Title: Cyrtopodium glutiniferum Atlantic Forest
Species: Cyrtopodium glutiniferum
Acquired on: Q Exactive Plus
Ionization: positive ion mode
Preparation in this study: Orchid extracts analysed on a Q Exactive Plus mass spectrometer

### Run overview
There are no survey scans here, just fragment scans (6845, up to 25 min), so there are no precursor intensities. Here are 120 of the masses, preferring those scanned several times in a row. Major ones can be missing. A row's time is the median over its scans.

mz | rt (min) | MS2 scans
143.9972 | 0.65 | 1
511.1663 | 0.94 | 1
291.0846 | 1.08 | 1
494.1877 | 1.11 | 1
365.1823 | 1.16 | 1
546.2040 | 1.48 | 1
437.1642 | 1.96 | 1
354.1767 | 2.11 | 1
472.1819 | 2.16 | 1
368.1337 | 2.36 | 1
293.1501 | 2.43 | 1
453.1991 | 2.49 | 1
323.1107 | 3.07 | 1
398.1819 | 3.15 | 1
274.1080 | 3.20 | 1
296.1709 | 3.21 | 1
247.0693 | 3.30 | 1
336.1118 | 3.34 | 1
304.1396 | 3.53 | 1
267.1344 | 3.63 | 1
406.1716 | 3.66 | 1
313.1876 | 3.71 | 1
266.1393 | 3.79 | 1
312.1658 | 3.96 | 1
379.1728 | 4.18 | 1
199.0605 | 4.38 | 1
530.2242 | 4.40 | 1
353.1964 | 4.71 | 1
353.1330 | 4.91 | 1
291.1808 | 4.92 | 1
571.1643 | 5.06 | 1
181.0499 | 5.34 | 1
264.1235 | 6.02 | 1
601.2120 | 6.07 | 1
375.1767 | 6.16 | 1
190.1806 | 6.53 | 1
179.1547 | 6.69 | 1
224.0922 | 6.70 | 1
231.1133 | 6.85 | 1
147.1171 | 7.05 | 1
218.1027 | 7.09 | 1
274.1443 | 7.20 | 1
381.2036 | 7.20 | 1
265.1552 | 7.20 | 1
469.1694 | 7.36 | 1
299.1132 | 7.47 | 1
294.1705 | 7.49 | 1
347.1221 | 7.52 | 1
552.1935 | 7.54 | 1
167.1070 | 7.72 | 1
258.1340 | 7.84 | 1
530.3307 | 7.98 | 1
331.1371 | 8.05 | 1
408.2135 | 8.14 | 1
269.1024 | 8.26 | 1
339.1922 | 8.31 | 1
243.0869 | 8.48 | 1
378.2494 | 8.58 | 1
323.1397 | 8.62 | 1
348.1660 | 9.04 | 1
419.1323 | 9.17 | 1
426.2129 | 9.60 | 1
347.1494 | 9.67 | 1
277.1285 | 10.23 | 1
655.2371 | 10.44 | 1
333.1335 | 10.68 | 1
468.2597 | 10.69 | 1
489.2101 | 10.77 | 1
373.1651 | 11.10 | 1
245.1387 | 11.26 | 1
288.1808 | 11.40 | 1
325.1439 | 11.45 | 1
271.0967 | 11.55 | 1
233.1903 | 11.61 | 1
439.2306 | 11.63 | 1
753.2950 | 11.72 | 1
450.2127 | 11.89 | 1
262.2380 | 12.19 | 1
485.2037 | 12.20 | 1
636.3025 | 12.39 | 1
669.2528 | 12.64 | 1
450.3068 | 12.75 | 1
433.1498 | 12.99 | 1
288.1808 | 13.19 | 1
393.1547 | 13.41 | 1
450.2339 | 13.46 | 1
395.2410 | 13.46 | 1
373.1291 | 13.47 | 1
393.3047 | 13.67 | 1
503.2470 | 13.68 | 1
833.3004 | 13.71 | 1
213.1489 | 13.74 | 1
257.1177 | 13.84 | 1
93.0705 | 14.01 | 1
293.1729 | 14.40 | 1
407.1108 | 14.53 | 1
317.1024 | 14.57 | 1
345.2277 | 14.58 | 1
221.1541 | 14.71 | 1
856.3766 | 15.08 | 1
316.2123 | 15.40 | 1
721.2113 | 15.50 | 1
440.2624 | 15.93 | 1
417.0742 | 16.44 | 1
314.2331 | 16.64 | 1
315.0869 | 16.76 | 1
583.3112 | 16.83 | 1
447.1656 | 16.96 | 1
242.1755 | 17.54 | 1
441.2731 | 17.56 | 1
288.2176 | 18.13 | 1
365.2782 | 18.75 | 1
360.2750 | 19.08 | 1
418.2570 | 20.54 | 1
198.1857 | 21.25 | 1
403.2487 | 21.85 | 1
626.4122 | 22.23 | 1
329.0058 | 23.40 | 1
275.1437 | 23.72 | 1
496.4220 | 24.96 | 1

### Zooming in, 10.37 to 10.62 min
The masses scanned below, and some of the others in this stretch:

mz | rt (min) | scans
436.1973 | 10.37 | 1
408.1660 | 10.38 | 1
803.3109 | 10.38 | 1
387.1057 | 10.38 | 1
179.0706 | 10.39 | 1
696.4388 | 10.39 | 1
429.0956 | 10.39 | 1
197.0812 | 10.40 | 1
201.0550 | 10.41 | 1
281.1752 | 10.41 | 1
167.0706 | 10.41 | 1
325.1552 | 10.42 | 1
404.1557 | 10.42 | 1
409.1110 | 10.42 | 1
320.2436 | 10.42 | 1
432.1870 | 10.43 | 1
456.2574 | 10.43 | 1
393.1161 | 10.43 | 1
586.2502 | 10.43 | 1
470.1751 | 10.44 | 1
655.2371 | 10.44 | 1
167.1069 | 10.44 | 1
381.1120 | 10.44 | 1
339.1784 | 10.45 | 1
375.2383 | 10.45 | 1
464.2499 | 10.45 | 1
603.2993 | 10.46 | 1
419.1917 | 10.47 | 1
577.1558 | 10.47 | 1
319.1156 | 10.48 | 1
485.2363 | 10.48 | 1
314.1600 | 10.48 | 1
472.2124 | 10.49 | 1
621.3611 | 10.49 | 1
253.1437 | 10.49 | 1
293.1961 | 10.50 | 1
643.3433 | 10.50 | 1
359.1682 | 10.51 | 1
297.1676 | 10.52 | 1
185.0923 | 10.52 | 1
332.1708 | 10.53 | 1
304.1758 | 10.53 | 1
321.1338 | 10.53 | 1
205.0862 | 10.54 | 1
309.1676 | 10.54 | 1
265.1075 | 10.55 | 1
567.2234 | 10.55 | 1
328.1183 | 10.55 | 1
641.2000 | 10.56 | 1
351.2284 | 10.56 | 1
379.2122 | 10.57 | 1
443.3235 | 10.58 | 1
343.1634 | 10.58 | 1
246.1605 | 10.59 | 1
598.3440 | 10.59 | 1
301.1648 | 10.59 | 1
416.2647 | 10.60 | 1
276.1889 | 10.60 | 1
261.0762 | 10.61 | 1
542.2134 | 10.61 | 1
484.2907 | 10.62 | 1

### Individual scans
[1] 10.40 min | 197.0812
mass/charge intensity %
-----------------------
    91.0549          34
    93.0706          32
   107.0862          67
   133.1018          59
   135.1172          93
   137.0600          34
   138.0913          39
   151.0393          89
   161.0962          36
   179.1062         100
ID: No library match. No confident formula. Mass differences fit C2H6O to 151.0393, C2H4O2 to 137.0600. Fragments with one fitting formula: 151.0393 C8H7O3+, 107.0862 C8H11+, 93.0706 C7H9+, 91.0549 C7H7+. Commonly read as 91.0549 (benzyl or tropylium), though other structures fit.

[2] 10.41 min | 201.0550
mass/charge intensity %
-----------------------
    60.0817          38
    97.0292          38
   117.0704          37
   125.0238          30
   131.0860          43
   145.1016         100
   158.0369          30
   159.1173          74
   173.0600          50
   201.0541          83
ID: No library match. No confident formula. Mass differences fit CO to 173.0600.

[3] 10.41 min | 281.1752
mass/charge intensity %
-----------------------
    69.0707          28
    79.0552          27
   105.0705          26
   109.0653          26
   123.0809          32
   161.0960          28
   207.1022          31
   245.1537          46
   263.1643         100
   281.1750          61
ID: The ion is C16H25O4+.
Peak formulas, by exact mass:
  m/z 69.0707 C5H9+
  m/z 79.0552 C6H7+
  m/z 105.0705 C8H9+ loss of C8H16O4
  m/z 109.0653 C7H9O+ loss of C9H16O3
  m/z 123.0809 C8H11O+ loss of C8H14O3
  m/z 161.0960 C11H13O+ loss of C5H12O3
  m/z 207.1022 C12H15O3+ loss of C4H10O
  m/z 281.1750 C16H25O4+ (precursor)

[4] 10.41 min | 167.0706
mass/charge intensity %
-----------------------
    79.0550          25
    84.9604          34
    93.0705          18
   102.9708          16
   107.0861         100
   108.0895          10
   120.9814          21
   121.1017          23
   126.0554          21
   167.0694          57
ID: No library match. No confident formula. Mass differences fit C2H2O3 to 93.0705. Fragments with one fitting formula: 126.0554 C6H8NO2+, 107.0861 C8H11+, 93.0705 C7H9+, 79.0550 C6H7+.

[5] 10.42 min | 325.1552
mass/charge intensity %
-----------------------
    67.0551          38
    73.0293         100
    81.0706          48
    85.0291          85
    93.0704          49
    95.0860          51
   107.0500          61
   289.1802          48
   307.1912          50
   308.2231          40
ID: Formula only (level 4): C19H20N2O3, [M+H]+.
Peak formulas, by exact mass:
  m/z 67.0551 C5H7+
  m/z 73.0293 C3H5O2+
  m/z 81.0706 C6H9+
  m/z 85.0291 C4H5O2+
  m/z 93.0704 C7H9+
  m/z 95.0860 C7H11+
  m/z 107.0500 C7H7O+

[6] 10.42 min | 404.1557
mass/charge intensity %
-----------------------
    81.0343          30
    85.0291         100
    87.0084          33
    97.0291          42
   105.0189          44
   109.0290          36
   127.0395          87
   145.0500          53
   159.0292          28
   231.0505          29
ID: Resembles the [M+NH4]+ spectrum of a known compound (Cc1cc(OC2OC(COC(=O)CC(=O)O)C(O)C(O)C2O)c(C(C)C)cc1O, m/z 432.1864); the precursor differs by -C2H4. Likely C17H22O10, observed as [M+NH4]+.
Peak formulas, by exact mass:
  m/z 81.0343 C5H5O+
  m/z 85.0291 C4H5O2+
  m/z 87.0084 C3H3O3+
  m/z 97.0291 C5H5O2+
  m/z 105.0189 C3H5O4+
  m/z 109.0290 C6H5O2+
  m/z 127.0395 C6H7O3+
  m/z 145.0500 C6H9O4+
  m/z 159.0292 C6H7O5+
  m/z 231.0505 C9H11O7+ loss of C8H15NO3

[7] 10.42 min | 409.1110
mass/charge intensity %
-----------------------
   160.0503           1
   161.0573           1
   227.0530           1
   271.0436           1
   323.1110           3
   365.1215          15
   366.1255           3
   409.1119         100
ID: Appears at about the same time as scan 6, and the two masses fit one molecule, C17H22O10, as [M+NH4]+ there and [M+Na]+ here. That would make the ion C17H22NaO10+.
Peak formulas, by exact mass:
  m/z 161.0573 C8H10NaO2+
  m/z 227.0530 C8H12NaO6+ loss of C9H10O4
  m/z 271.0436 C9H12NaO8+ loss of C8H10O2
  m/z 323.1110 C14H20NaO7+ loss of C3H2O3
  m/z 365.1215 C16H22NaO8+ loss of CO2
  m/z 409.1119 C17H22NaO10+ (precursor)
Possible structures for C17H22O10 [M+Na]+ (probability):
  COc1cc(C)ccc1OC1OC(COC(=O)CC(=O)O)C(O)C(O)C1O (in silico) 8%
  O=C(O)CC(=O)OCC1OC(OCCc2ccc(O)cc2)C(O)C(O)C1O 4%
  not listed 88%

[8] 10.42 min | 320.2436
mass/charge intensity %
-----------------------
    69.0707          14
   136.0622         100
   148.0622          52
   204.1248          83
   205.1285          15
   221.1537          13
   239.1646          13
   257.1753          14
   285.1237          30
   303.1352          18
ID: Best ion formula, uncertain: C16H34NO5+. A better scan would help confirm this.
Peak formulas, by exact mass:
  m/z 69.0707 C5H9+
  m/z 148.0622 C5H10NO4+ loss of C11H24O
  m/z 204.1248 C9H18NO4+ loss of C7H16O
  m/z 239.1646 C14H23O3+
  m/z 257.1753 C14H25O4+

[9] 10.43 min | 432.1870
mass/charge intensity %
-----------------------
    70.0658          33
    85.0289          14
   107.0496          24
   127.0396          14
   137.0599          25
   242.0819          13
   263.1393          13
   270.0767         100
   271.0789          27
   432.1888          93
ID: Best ion formula, uncertain: C19H30NO10+. The call may need more than this one scan.

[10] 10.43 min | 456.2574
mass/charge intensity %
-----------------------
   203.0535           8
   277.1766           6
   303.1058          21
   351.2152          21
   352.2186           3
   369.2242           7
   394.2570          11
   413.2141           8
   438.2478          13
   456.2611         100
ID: Likely formula C21H39NO8 ([M+Na]+, ion C21H39NNaO8+).
Peak formulas, by exact mass:
  m/z 203.0535 C6H12NaO6+
  m/z 303.1058 C11H20NaO8+ loss of C10H19N
  m/z 351.2152 C18H32NaO5+ loss of C3H7NO3
  m/z 438.2478 C21H37NNaO7+ loss of H2O
  m/z 456.2611 C21H39NNaO8+ (precursor)

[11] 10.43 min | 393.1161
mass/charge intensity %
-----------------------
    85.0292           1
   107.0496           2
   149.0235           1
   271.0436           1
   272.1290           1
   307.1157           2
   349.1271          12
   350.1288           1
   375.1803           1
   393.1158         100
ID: Likely formula C17H22O9 ([M+Na]+, ion C17H22NaO9+).
Peak formulas, by exact mass:
  m/z 85.0292 C4H5O2+
  m/z 107.0496 C7H7O+
  m/z 149.0235 C8H5O3+
  m/z 271.0436 C9H12NaO8+ loss of C8H10O
  m/z 349.1271 C16H22NaO7+ loss of CO2
  m/z 393.1158 C17H22NaO9+ (precursor)
Possible structures for C17H22O9 [M+Na]+ (probability):
  O=C(O)CC(=O)OCC1OC(OCCc2ccccc2)C(O)C(O)C1O (in silico) 16%
  not listed 84%

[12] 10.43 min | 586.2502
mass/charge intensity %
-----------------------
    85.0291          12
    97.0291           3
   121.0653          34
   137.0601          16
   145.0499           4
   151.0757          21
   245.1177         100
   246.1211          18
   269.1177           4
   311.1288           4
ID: Likely formula C27H36O13 ([M+NH4]+, ion C27H40NO13+).
Peak formulas, by exact mass:
  m/z 85.0291 C4H5O2+
  m/z 121.0653 C8H9O+
  m/z 137.0601 C8H9O2+
  m/z 151.0757 C9H11O2+
  m/z 245.1177 C15H17O3+

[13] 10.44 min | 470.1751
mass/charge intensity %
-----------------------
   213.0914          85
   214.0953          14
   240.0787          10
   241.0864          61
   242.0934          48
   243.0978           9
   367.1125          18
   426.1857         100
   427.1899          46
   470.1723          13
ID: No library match. Candidate ion formulas, none certain: C24H28N3O5S+, score 0.43. Mass differences fit CO2 to 426.1857.

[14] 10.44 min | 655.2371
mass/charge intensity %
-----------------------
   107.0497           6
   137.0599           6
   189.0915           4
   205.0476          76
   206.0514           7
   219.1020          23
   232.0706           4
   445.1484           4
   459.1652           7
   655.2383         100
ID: Likely formula C32H40O13 ([M+Na]+, ion C32H40NaO13+).
Peak formulas, by exact mass:
  m/z 107.0497 C7H7O+
  m/z 137.0599 C8H9O2+
  m/z 189.0915 C12H13O2+
  m/z 205.0476 C9H10NaO4+
  m/z 219.1020 C13H15O3+
  m/z 445.1484 C21H26NaO9+
  m/z 459.1652 C22H28NaO9+ loss of C10H12O4
  m/z 655.2383 C32H40NaO13+ (precursor)

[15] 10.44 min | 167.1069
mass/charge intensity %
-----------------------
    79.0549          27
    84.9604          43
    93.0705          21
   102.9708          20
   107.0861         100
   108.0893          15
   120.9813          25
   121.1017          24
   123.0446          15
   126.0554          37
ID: Likely formula C10H14O2 ([M+H]+, ion C10H15O2+).
Peak formulas, by exact mass:
  m/z 79.0549 C6H7+ loss of C4H8O2
  m/z 93.0705 C7H9+ loss of C3H6O2
  m/z 107.0861 C8H11+ loss of C2H4O2
  m/z 121.1017 C9H13+ loss of CH2O2
  m/z 123.0446 C7H7O2+ loss of C3H8

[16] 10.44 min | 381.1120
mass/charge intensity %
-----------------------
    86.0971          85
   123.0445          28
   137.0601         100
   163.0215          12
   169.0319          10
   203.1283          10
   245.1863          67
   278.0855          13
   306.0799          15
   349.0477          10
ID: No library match. No confident formula. Mass differences fit C2H5NO2 to 306.0799. Fragments with one fitting formula: 123.0445 C7H7O2+, 86.0971 C5H12N+. Commonly read as 86.0971 (leucine or isoleucine immonium), though other structures fit.

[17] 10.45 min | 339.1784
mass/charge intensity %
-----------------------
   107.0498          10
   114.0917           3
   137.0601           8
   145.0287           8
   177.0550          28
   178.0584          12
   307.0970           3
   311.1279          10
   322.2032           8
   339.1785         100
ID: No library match. No confident formula. Fragments with one fitting formula: 114.0917 C6H12NO+, 107.0498 C7H7O+.

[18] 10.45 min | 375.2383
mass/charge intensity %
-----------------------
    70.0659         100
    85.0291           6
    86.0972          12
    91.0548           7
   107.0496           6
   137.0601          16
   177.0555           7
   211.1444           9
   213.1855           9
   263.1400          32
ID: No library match. No confident formula. Fragments with one fitting formula: 107.0496 C7H7O+, 91.0548 C7H7+, 86.0972 C5H12N+, 85.0291 C4H5O2+, 70.0659 C4H8N+. Commonly read as 70.0659 (proline immonium), though other structures fit.

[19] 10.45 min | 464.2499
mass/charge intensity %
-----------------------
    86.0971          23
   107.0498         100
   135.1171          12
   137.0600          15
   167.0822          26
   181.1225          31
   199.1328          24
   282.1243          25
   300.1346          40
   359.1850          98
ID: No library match. No confident formula. Fragments with one fitting formula: 167.0822 C8H11N2O2+, 135.1171 C10H15+, 107.0498 C7H7O+, 86.0971 C5H12N+. Commonly read as 86.0971 (leucine or isoleucine immonium), though other structures fit.

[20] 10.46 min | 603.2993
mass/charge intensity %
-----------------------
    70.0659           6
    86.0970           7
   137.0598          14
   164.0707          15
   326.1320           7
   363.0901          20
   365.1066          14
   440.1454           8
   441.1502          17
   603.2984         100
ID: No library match. No confident formula. Fragments with one fitting formula: 86.0970 C5H12N+, 70.0659 C4H8N+. Commonly read as 86.0970 (leucine or isoleucine immonium), 70.0659 (proline immonium), though other structures fit.

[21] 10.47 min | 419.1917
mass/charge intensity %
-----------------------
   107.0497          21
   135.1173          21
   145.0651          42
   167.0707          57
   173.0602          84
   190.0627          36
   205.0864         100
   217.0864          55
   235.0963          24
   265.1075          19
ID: Reads as metal adduct ion.

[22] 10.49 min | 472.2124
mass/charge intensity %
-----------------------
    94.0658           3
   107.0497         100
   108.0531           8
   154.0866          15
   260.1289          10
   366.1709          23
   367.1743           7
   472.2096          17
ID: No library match. Candidate ion formulas, none certain: C21H34N3O7S+, score 0.28. Fragments with one fitting formula: 154.0866 C8H12NO2+, 107.0497 C7H7O+.

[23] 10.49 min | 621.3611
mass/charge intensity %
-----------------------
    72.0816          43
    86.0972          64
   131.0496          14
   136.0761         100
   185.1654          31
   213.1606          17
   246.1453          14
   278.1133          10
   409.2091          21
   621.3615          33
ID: Likely formula C30H48N6O8 ([M+H]+, ion C30H49N6O8+).
Peak formulas, by exact mass:
  m/z 72.0816 C4H10N+
  m/z 86.0972 C5H12N+
  m/z 131.0496 C9H7O+
  m/z 136.0761 C8H10NO+
  m/z 185.1654 C10H21N2O+
  m/z 213.1606 C11H21N2O2+
  m/z 246.1453 C10H20N3O4+
  m/z 278.1133 C11H14N6O3+•
  m/z 409.2091 C19H29N4O6+
  m/z 621.3615 C30H49N6O8+ (precursor)

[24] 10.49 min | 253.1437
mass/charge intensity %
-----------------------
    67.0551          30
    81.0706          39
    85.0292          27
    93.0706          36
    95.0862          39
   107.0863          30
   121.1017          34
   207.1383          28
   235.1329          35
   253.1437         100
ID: The ion is C14H21O4+.
Peak formulas, by exact mass:
  m/z 67.0551 C5H7+ loss of C9H14O4
  m/z 81.0706 C6H9+ loss of C8H12O4
  m/z 85.0292 C4H5O2+ loss of C10H16O2
  m/z 93.0706 C7H9+ loss of C7H12O4
  m/z 95.0862 C7H11+ loss of C7H10O4
  m/z 107.0863 C8H11+ loss of C6H10O4
  m/z 121.1017 C9H13+ loss of C5H8O4
  m/z 207.1383 C13H19O2+ loss of CH2O2
  m/z 253.1437 C14H21O4+ (precursor)

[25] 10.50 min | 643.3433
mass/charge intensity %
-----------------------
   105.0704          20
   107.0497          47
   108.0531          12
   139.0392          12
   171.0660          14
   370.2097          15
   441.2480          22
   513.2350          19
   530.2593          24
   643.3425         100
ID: Comes out with scan 23, and the two masses fit one molecule, C30H48N6O8, as [M+H]+ there and [M+Na]+ here. The ion is then C30H48N6NaO8+.
Peak formulas, by exact mass:
  m/z 105.0704 C8H9+
  m/z 107.0497 C7H7O+
  m/z 139.0392 C7H7O3+
  m/z 370.2097 C16H28N5O5+
  m/z 513.2350 C24H34N4NaO7+ loss of C6H14N2O
  m/z 643.3425 C30H48N6NaO8+ (precursor)

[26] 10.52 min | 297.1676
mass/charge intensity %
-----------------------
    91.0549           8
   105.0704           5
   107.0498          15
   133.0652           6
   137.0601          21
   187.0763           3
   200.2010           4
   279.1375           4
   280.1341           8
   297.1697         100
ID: Likely formula C14H26O5 ([M+Na]+, ion C14H26NaO5+). This ion alone may not settle the call.
Peak formulas, by exact mass:
  m/z 91.0549 C7H7+
  m/z 105.0704 C8H9+
  m/z 107.0498 C7H7O+
  m/z 133.0652 C9H9O+
  m/z 137.0601 C8H9O2+
  m/z 297.1697 C14H26NaO5+ (precursor)

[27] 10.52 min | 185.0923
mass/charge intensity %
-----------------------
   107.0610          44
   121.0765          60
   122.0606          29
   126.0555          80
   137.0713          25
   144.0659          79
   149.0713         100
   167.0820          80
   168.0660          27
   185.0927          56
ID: The ion is C8H13N2O3+.
Peak formulas, by exact mass:
  m/z 107.0610 C6H7N2+ loss of C2H6O3
  m/z 121.0765 C7H9N2+ loss of CH2O2 + H2O
  m/z 122.0606 C7H8NO+ loss of CH5NO2
  m/z 126.0555 C6H8NO2+ loss of C2H5NO
  m/z 137.0713 C7H9N2O+ loss of CH4O2
  m/z 144.0659 C6H10NO3+ loss of C2H3N
  m/z 149.0713 C8H9N2O+ loss of 2 H2O
  m/z 167.0820 C8H11N2O2+ loss of H2O
  m/z 168.0660 C8H10NO3+ loss of NH3
  m/z 185.0927 C8H13N2O3+ (precursor)

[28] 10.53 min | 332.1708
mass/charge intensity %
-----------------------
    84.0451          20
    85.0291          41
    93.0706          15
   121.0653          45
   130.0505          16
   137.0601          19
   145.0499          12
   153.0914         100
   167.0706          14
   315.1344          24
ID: The ion is C15H26NO7+.
Peak formulas, by exact mass:
  m/z 85.0291 C4H5O2+
  m/z 93.0706 C7H9+
  m/z 121.0653 C8H9O+
  m/z 137.0601 C8H9O2+ loss of C7H17NO5
  m/z 145.0499 C6H9O4+ loss of C9H17NO3
  m/z 153.0914 C9H13O2+ loss of C6H13NO5
  m/z 167.0706 C9H11O3+ loss of C6H15NO4

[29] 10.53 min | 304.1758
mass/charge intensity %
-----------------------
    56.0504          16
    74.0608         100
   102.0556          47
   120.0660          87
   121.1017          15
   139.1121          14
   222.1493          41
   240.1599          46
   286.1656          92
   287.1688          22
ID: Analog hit: 3-hydroxynonanoyl threonine | CCCCCCC(O)CC(=O)NC(C(=O)O)C(C)O | [M+H]+ | delta +27.9949 | +CO. Likely C14H25NO6, observed as [M+H]+. The link is tentative.
Peak formulas, by exact mass:
  m/z 56.0504 C3H6N+
  m/z 74.0608 C3H8NO+
  m/z 102.0556 C4H8NO2+
  m/z 120.0660 C4H10NO3+ loss of C10H16O3
  m/z 121.1017 C9H13+ loss of C5H13NO6
  m/z 139.1121 C9H15O+ loss of C5H11NO5
  m/z 240.1599 C13H22NO3+ loss of CH2O2 + H2O
  m/z 286.1656 C14H24NO5+ loss of H2O

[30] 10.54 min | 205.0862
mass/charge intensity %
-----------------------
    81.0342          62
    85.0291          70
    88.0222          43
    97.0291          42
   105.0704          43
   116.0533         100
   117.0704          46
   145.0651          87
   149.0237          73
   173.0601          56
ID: The ion is C12H13O3+.
Peak formulas, by exact mass:
  m/z 81.0342 C5H5O+ loss of C7H8O2
  m/z 85.0291 C4H5O2+ loss of C8H8O
  m/z 97.0291 C5H5O2+ loss of C7H8O
  m/z 105.0704 C8H9+ loss of C4H4O3
  m/z 117.0704 C9H9+ loss of C3H4O3
  m/z 145.0651 C10H9O+ loss of C2H4O2
  m/z 149.0237 C8H5O3+ loss of C4H8
  m/z 173.0601 C11H9O2+ loss of CH4O

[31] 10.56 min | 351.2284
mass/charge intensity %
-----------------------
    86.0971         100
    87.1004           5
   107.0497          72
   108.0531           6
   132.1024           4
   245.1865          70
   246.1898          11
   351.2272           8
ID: Likely formula C19H30N2O4 ([M+H]+, ion C19H31N2O4+). Class: Carboxylic acids and derivatives.
Peak formulas, by exact mass:
  m/z 86.0971 C5H12N+
  m/z 107.0497 C7H7O+
  m/z 245.1865 C12H25N2O3+ loss of C7H6O
  m/z 351.2272 C19H31N2O4+ (precursor)

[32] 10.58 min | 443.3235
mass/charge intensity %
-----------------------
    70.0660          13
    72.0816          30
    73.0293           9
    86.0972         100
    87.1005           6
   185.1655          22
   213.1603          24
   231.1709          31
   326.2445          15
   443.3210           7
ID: Likely formula C22H42N4O5 ([M+H]+, ion C22H43N4O5+). Class: Polypeptides.
Peak formulas, by exact mass:
  m/z 70.0660 C4H8N+
  m/z 72.0816 C4H10N+
  m/z 73.0293 C3H5O2+
  m/z 86.0972 C5H12N+
  m/z 185.1655 C10H21N2O+
  m/z 213.1603 C11H21N2O2+
  m/z 231.1709 C11H23N2O3+
  m/z 443.3210 C22H43N4O5+ (precursor)
Possible structures for C22H42N4O5 [M+H]+ (probability):
  CC(C)CC(NC(=O)C(NC(=O)C(CC(C)C)NC(=O)C(N)C(C)C)C(C)C)C(=O)O 11%
  not listed 89%

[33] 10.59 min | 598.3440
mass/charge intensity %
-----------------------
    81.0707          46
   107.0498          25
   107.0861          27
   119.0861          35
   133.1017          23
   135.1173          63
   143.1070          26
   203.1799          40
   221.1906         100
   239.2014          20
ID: Likely formula C27H48O13 ([M+NH4]+, ion C27H52NO13+).
Peak formulas, by exact mass:
  m/z 81.0707 C6H9+
  m/z 107.0498 C7H7O+
  m/z 107.0861 C8H11+
  m/z 119.0861 C9H11+
  m/z 133.1017 C10H13+
  m/z 135.1173 C10H15+
  m/z 143.1070 C8H15O2+
  m/z 203.1799 C15H23+
  m/z 221.1906 C15H25O+
  m/z 239.2014 C15H27O2+

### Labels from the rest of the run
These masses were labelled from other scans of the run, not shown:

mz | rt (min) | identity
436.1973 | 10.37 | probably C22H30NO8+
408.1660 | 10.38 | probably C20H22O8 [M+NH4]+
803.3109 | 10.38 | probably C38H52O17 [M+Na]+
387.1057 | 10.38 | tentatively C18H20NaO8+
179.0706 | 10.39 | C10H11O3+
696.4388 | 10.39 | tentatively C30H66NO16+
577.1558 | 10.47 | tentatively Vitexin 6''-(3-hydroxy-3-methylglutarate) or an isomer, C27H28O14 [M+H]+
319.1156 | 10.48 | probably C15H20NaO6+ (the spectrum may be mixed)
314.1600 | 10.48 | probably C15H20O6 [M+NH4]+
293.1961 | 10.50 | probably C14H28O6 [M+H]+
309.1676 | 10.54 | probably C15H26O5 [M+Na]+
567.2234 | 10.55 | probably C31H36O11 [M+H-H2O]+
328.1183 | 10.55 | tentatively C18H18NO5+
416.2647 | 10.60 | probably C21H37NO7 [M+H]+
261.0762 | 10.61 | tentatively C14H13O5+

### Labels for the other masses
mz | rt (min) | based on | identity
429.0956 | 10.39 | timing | probably [M+K]+ of the molecule that gives 408.1660 (C20H22O8)
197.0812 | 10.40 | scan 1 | unknown
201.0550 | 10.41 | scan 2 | unknown
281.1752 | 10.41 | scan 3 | C16H25O4+
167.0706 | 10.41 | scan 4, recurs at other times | unknown (perhaps background, or a peak's tail)
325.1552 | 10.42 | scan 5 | probably C19H20N2O3 [M+H]+
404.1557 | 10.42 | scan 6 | probably C17H22O10 [M+NH4]+
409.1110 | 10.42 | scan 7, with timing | probably [M+Na]+ of the molecule that gives 404.1557 (C17H22O10)
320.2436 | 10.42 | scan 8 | tentatively C16H34NO5+
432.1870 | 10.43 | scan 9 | tentatively C19H30NO10+
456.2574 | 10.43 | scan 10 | probably C21H39NO8 [M+Na]+
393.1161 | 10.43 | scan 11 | probably C17H22O9 [M+Na]+
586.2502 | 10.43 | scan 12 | probably C27H36O13 [M+NH4]+
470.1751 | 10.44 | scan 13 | unknown
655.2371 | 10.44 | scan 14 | probably C32H40O13 [M+Na]+
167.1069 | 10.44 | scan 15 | probably C10H14O2 [M+H]+
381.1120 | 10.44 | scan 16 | unknown
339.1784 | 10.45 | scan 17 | unknown
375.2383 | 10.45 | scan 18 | unknown
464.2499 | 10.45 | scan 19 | unknown
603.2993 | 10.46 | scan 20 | unknown
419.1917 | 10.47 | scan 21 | probably a metal adduct ion
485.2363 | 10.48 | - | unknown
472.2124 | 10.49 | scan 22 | unknown
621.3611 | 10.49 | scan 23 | probably C30H48N6O8 [M+H]+
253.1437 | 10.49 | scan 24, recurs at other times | C14H21O4+ (perhaps background, or a peak's tail)
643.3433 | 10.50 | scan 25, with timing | probably [M+Na]+ of the molecule that gives 621.3611 (C30H48N6O8)
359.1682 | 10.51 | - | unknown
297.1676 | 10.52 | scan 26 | probably C14H26O5 [M+Na]+
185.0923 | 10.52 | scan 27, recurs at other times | C8H13N2O3+ (perhaps background, or a peak's tail)
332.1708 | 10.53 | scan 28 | C15H26NO7+
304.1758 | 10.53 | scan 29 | probably C14H25NO6 [M+H]+
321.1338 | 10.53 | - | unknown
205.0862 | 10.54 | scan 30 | C12H13O3+
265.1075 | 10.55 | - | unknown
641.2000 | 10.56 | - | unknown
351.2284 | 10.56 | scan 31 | probably C19H30N2O4 [M+H]+
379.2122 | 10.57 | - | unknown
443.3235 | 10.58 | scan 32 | probably C22H42N4O5 [M+H]+
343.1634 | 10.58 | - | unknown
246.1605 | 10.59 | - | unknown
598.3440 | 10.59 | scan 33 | probably C27H48O13 [M+NH4]+
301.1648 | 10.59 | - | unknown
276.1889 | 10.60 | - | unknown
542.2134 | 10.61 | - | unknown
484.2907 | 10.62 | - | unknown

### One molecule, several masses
- At 10.38 min, 2 masses probably come from one molecule, C20H22O8: 408.1660 [M+NH4]+ and 429.0956 [M+K]+.
- At 10.42 min, 2 masses probably come from one molecule, C17H22O10: 404.1557 [M+NH4]+ and 409.1110 [M+Na]+.
- At 10.49 min, 2 masses probably come from one molecule, C30H48N6O8: 621.3611 [M+H]+ and 643.3433 [M+Na]+.